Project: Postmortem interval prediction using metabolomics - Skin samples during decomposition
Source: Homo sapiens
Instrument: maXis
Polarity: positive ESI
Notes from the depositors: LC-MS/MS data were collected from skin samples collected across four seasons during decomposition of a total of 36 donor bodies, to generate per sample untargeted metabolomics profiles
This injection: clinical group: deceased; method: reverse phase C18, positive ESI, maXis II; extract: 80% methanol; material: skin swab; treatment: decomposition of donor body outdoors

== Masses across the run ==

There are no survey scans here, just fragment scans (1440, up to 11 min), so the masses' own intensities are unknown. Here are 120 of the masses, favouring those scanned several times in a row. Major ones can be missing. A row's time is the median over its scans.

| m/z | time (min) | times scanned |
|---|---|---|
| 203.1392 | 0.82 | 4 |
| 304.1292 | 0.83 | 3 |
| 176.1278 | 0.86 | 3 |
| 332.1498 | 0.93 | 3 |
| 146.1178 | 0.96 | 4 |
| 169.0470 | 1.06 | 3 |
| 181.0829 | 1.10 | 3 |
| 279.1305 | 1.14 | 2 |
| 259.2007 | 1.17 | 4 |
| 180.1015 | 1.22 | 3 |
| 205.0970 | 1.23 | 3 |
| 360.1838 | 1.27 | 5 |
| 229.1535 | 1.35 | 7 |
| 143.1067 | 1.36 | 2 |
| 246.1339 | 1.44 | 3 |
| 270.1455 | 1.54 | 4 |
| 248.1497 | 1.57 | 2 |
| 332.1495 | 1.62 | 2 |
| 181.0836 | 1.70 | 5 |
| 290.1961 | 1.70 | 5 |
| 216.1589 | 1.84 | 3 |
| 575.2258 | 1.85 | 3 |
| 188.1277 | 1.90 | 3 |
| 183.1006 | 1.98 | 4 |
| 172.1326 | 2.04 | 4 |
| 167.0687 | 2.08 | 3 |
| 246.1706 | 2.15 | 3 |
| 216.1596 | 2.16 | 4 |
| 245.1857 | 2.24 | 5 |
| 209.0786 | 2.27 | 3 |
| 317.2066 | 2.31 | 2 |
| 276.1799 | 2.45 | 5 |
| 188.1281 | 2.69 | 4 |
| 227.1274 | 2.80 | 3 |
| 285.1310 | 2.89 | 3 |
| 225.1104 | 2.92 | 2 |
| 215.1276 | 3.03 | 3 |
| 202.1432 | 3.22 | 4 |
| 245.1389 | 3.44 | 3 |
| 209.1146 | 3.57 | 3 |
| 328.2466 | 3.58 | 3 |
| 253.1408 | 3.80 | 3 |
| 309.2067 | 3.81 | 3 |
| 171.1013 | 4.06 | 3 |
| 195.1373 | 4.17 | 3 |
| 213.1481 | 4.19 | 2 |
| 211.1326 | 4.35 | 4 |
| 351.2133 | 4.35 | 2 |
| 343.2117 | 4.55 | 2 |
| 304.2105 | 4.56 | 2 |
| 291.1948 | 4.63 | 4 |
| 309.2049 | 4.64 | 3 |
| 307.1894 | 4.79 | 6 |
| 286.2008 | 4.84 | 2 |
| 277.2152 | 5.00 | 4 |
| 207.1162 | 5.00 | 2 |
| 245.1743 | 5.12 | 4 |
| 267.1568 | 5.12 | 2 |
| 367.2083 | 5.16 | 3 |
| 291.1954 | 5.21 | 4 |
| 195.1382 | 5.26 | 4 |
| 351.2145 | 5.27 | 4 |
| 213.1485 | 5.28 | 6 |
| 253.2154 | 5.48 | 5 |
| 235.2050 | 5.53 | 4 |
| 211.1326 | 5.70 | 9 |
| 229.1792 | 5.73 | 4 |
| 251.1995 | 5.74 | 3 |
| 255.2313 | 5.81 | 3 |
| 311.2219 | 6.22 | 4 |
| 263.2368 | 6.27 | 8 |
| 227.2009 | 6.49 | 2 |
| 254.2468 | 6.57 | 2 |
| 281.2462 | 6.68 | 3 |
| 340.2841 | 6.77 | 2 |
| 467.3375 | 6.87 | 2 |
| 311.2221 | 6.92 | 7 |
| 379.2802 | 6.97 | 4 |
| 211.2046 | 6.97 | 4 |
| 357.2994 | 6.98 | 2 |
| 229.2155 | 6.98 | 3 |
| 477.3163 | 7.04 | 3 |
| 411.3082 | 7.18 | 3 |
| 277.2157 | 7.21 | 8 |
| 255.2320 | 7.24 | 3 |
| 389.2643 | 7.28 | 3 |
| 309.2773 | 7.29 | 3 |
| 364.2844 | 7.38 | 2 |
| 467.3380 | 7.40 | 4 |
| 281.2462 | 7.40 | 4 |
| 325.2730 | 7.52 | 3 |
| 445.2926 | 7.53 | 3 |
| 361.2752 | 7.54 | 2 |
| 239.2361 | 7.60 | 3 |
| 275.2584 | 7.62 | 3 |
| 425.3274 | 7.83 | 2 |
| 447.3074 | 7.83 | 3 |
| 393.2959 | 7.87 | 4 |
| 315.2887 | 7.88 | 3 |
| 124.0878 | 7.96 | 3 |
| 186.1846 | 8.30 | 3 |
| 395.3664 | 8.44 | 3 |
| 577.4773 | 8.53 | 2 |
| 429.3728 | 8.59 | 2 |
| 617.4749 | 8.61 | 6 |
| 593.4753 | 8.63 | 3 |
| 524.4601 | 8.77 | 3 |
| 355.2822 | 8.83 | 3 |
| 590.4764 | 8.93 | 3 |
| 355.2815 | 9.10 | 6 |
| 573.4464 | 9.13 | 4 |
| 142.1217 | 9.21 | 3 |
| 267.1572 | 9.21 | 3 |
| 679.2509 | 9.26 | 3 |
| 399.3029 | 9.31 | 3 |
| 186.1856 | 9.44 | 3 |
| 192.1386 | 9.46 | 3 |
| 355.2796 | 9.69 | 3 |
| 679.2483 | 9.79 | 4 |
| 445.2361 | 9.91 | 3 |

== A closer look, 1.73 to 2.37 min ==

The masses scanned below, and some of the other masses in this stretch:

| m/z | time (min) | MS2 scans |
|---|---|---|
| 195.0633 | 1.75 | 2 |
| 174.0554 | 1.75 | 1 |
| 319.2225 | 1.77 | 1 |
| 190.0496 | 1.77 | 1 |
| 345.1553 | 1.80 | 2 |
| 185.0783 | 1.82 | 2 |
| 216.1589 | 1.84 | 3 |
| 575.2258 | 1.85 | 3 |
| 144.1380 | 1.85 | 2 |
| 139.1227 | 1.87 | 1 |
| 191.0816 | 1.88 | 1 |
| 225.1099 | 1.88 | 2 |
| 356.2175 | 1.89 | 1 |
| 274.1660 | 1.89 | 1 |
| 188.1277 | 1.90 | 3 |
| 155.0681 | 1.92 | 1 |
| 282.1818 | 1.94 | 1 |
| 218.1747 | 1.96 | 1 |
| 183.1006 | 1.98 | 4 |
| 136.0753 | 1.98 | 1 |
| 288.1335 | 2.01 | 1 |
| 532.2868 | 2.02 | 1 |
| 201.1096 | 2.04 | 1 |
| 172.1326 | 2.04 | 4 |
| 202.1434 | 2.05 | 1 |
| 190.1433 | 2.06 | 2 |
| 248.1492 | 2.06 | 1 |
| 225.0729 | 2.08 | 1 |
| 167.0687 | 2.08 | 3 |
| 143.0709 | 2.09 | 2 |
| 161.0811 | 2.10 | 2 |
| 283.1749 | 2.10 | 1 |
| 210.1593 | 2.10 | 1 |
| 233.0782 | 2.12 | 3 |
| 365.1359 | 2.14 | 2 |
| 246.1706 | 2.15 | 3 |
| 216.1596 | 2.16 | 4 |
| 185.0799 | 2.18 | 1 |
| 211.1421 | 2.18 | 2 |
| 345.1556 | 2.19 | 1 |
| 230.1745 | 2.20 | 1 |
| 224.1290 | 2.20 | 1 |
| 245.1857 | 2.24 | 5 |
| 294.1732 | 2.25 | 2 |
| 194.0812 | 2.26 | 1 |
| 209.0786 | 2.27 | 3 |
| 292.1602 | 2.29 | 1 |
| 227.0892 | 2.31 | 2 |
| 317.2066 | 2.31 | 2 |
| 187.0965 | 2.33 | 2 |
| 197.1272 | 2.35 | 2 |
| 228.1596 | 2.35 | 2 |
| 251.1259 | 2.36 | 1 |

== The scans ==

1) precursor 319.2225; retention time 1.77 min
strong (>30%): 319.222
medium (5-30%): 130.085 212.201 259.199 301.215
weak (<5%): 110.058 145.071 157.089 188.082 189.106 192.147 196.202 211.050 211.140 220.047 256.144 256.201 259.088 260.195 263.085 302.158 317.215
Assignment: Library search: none. Formula: undetermined. Precursor loses H2O to 301.215.

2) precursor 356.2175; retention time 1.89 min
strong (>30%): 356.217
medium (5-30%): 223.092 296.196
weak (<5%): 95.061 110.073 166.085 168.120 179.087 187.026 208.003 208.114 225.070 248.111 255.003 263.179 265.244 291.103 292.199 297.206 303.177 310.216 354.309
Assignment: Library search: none. Ranked ion formulas (unconfirmed): C17H30N3O5+ 0.23. Precursor loses CH2O2 to 310.216, C2H4O2 to 296.196. By mass alone: 95.061 C5H7N2+.

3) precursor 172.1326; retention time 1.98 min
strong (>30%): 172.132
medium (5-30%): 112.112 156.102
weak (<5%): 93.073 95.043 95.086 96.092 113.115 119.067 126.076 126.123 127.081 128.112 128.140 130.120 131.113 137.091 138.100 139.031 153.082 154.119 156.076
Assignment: C9H18NO2+; most likely C9H17NO2 as [M+H]+. No structure assigned.

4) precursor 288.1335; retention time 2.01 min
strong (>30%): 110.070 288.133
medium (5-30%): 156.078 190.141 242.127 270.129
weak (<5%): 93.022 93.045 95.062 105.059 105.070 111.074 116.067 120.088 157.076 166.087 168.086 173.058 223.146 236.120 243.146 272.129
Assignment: Ion formula C15H18N3O3+; adduct and structure open.

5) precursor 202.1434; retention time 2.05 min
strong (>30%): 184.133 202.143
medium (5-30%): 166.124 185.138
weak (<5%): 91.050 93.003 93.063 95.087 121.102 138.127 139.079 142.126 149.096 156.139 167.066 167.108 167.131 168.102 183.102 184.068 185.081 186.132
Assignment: Ion formula C10H20NO3+; adduct and structure open.

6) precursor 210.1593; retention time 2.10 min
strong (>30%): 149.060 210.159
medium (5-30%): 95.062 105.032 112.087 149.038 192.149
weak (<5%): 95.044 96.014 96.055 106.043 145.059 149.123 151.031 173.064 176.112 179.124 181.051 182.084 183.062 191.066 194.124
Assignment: Best ion formula, uncertain: C11H20N3O+.

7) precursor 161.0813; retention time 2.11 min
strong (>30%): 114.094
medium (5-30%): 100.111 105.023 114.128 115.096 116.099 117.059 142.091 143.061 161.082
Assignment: Ion formula C7H13O4+; adduct and structure open. This scan alone may not settle the call. Much of the strong signal is not assigned to this ion.

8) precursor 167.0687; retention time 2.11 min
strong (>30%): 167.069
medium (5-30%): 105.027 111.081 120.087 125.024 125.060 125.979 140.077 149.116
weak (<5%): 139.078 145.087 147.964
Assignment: Best ion formula, uncertain: C9H11O3+. This scan alone may not settle the call.

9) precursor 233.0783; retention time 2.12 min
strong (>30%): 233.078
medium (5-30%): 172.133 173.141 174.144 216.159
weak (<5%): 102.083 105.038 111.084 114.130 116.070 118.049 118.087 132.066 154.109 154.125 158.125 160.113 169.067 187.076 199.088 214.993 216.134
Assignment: Best ion formula, uncertain: C11H14NaO4+. Another ion of the same compound would help confirm this.

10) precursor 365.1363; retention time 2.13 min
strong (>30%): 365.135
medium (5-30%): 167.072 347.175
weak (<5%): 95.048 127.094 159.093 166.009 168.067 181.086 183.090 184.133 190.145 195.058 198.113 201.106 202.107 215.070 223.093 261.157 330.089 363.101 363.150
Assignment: Ion formula C20H22NaO5+; adduct and structure open. Another ion of the same compound would help confirm this.

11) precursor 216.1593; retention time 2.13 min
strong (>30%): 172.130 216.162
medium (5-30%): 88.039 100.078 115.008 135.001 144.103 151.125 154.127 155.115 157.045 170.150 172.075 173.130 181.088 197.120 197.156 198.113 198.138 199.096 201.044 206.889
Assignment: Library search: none. Formula: undetermined. By mass alone: 151.125 C9H15N2+, 88.039 C3H6NO2+.

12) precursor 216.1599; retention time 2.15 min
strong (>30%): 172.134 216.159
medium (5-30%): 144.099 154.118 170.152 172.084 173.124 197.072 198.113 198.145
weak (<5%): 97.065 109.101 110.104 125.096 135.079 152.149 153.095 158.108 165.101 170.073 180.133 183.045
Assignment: Fragment formulas: 172.134 C9H18NO2+, 97.065 C6H9O+. C11H22NO3+; most likely C11H21NO3 as [M+H]+. No structure assigned.

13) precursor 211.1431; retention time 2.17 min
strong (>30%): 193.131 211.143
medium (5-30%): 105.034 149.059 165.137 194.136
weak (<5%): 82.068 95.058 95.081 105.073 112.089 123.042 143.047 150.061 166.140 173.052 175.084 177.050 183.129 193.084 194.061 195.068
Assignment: Ion formula C11H19N2O2+; adduct and structure open. This scan alone may not settle the call.

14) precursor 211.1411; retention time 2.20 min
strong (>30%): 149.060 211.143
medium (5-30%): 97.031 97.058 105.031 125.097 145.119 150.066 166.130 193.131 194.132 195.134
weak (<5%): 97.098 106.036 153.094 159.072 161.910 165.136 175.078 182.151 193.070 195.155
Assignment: Best ion formula, uncertain: C11H19N2O2+. This scan alone may not settle the call.

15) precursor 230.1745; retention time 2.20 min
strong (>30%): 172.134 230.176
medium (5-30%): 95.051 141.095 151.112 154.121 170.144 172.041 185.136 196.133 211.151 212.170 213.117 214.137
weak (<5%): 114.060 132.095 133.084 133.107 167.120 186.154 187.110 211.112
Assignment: C12H24NO3+; most likely C12H23NO3 as [M+H]+. No structure assigned.

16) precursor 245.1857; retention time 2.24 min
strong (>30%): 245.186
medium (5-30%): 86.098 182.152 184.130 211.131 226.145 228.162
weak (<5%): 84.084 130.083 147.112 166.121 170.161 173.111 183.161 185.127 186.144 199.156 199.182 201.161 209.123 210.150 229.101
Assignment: Ion formula C12H25N2O3+; adduct and structure open. This scan alone may not settle the call.

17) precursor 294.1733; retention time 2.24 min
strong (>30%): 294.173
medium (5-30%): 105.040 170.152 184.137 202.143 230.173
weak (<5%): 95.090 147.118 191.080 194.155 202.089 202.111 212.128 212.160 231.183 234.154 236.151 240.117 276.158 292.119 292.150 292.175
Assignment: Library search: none. Formula: undetermined. Precursor loses C2H4O2 to 234.154.

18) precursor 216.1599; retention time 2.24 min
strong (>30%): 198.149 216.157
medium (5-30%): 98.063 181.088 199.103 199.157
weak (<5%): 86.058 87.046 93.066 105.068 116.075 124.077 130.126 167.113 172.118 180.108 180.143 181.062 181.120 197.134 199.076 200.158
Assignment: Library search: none. Ranked ion formulas (unconfirmed): C11H22NO3+ 0.80. The first would be C11H21NO3 as [M+H]+. Precursor loses H2O to 198.149.

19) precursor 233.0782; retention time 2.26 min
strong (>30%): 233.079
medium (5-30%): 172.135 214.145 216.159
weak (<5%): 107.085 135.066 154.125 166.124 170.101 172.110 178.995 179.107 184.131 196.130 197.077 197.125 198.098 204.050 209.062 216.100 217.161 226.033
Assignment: Best ion formula, uncertain: C11H14NaO4+. Another ion of the same compound would help confirm this.

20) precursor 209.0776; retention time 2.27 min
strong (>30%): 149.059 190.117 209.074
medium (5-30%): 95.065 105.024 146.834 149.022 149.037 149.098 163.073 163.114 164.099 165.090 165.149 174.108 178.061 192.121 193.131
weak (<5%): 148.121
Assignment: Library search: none. Formula: undetermined. Precursor loses CO2 to 165.090, CH2O2 to 163.073.

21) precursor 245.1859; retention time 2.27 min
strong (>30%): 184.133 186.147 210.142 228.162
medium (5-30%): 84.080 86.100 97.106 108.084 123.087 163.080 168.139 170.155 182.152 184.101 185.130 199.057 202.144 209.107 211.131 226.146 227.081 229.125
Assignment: Best ion formula, uncertain: C12H25N2O3+.
Ranked candidates for C12H24N2O3 [M+H]+:
- 10-(2-aminoethylamino)-10-oxodecanoic acid, NCCNC(=O)CCCCCCCCC(=O)O, p=15%
- none of these, p=85%

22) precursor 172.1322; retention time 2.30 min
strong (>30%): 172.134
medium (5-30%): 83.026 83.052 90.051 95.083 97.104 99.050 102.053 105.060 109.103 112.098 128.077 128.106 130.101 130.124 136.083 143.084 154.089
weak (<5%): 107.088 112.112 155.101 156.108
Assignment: Fragment formulas: 128.106 C7H14NO+, 102.053 C4H8NO2+. C9H18NO2+; most likely C9H17NO2 as [M+H]+. No structure assigned.

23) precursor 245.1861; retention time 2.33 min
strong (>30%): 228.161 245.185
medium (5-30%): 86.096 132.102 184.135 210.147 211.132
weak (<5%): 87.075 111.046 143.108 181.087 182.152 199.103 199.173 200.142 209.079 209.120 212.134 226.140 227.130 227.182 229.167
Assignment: Best ion formula, uncertain: C12H25N2O3+.

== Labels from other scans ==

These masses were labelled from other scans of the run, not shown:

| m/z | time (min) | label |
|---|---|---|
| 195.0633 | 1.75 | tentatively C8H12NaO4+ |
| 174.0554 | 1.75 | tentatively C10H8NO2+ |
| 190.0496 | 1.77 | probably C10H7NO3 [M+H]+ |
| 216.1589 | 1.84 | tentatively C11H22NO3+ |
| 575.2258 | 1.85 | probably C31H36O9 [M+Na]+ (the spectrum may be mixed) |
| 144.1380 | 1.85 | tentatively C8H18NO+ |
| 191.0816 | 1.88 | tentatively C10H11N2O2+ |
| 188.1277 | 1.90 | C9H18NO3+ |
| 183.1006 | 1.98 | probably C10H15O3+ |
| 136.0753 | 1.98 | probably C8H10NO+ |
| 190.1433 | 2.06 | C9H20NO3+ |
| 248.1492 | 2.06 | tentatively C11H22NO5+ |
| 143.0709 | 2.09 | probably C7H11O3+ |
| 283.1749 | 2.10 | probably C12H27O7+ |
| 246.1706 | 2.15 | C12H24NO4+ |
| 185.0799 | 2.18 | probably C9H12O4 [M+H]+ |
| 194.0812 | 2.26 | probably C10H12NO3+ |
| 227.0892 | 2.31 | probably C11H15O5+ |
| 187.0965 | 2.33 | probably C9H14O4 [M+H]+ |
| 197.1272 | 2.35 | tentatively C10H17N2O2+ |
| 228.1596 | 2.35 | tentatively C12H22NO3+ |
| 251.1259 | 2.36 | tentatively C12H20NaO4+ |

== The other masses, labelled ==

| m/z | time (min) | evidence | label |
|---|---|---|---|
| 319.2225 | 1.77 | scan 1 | unassigned |
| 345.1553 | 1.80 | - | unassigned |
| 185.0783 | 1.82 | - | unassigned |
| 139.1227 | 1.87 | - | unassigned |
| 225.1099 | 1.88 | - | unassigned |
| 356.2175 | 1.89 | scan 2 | unassigned |
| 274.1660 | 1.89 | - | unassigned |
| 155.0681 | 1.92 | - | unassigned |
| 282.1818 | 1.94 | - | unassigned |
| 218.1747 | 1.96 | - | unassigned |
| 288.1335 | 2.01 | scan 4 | C15H18N3O3+ |
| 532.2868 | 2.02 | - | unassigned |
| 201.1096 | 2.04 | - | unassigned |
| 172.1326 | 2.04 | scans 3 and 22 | probably C9H17NO2 [M+H]+ |
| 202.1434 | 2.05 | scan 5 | C10H20NO3+ |
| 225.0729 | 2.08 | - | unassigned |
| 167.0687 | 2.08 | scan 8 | tentatively C9H11O3+ |
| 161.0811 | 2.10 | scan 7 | probably C7H13O4+ (the spectrum may be mixed) |
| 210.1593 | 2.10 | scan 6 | tentatively C11H20N3O+ |
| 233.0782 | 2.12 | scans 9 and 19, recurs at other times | tentatively C11H14NaO4+ (perhaps background, or a peak's tail) |
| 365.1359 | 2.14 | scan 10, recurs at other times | probably C20H22NaO5+ (perhaps background, or a peak's tail) |
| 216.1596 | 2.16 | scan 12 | probably C11H21NO3 [M+H]+ |
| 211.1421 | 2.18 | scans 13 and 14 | probably C11H19N2O2+ |
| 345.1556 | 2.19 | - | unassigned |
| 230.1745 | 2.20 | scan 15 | probably C12H23NO3 [M+H]+ |
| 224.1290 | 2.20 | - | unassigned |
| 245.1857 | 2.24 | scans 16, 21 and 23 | probably C12H25N2O3+ |
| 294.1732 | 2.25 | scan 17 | unassigned |
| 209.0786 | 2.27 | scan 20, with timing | probably [M+Na]+ of the molecule that gives 187.0965 (C9H14O4) |
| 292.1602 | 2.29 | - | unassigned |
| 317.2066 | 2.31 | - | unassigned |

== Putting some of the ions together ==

- At 2.33 min, 2 masses probably come from one molecule, C9H14O4: 187.0965 [M+H]+ and 209.0786 [M+Na]+.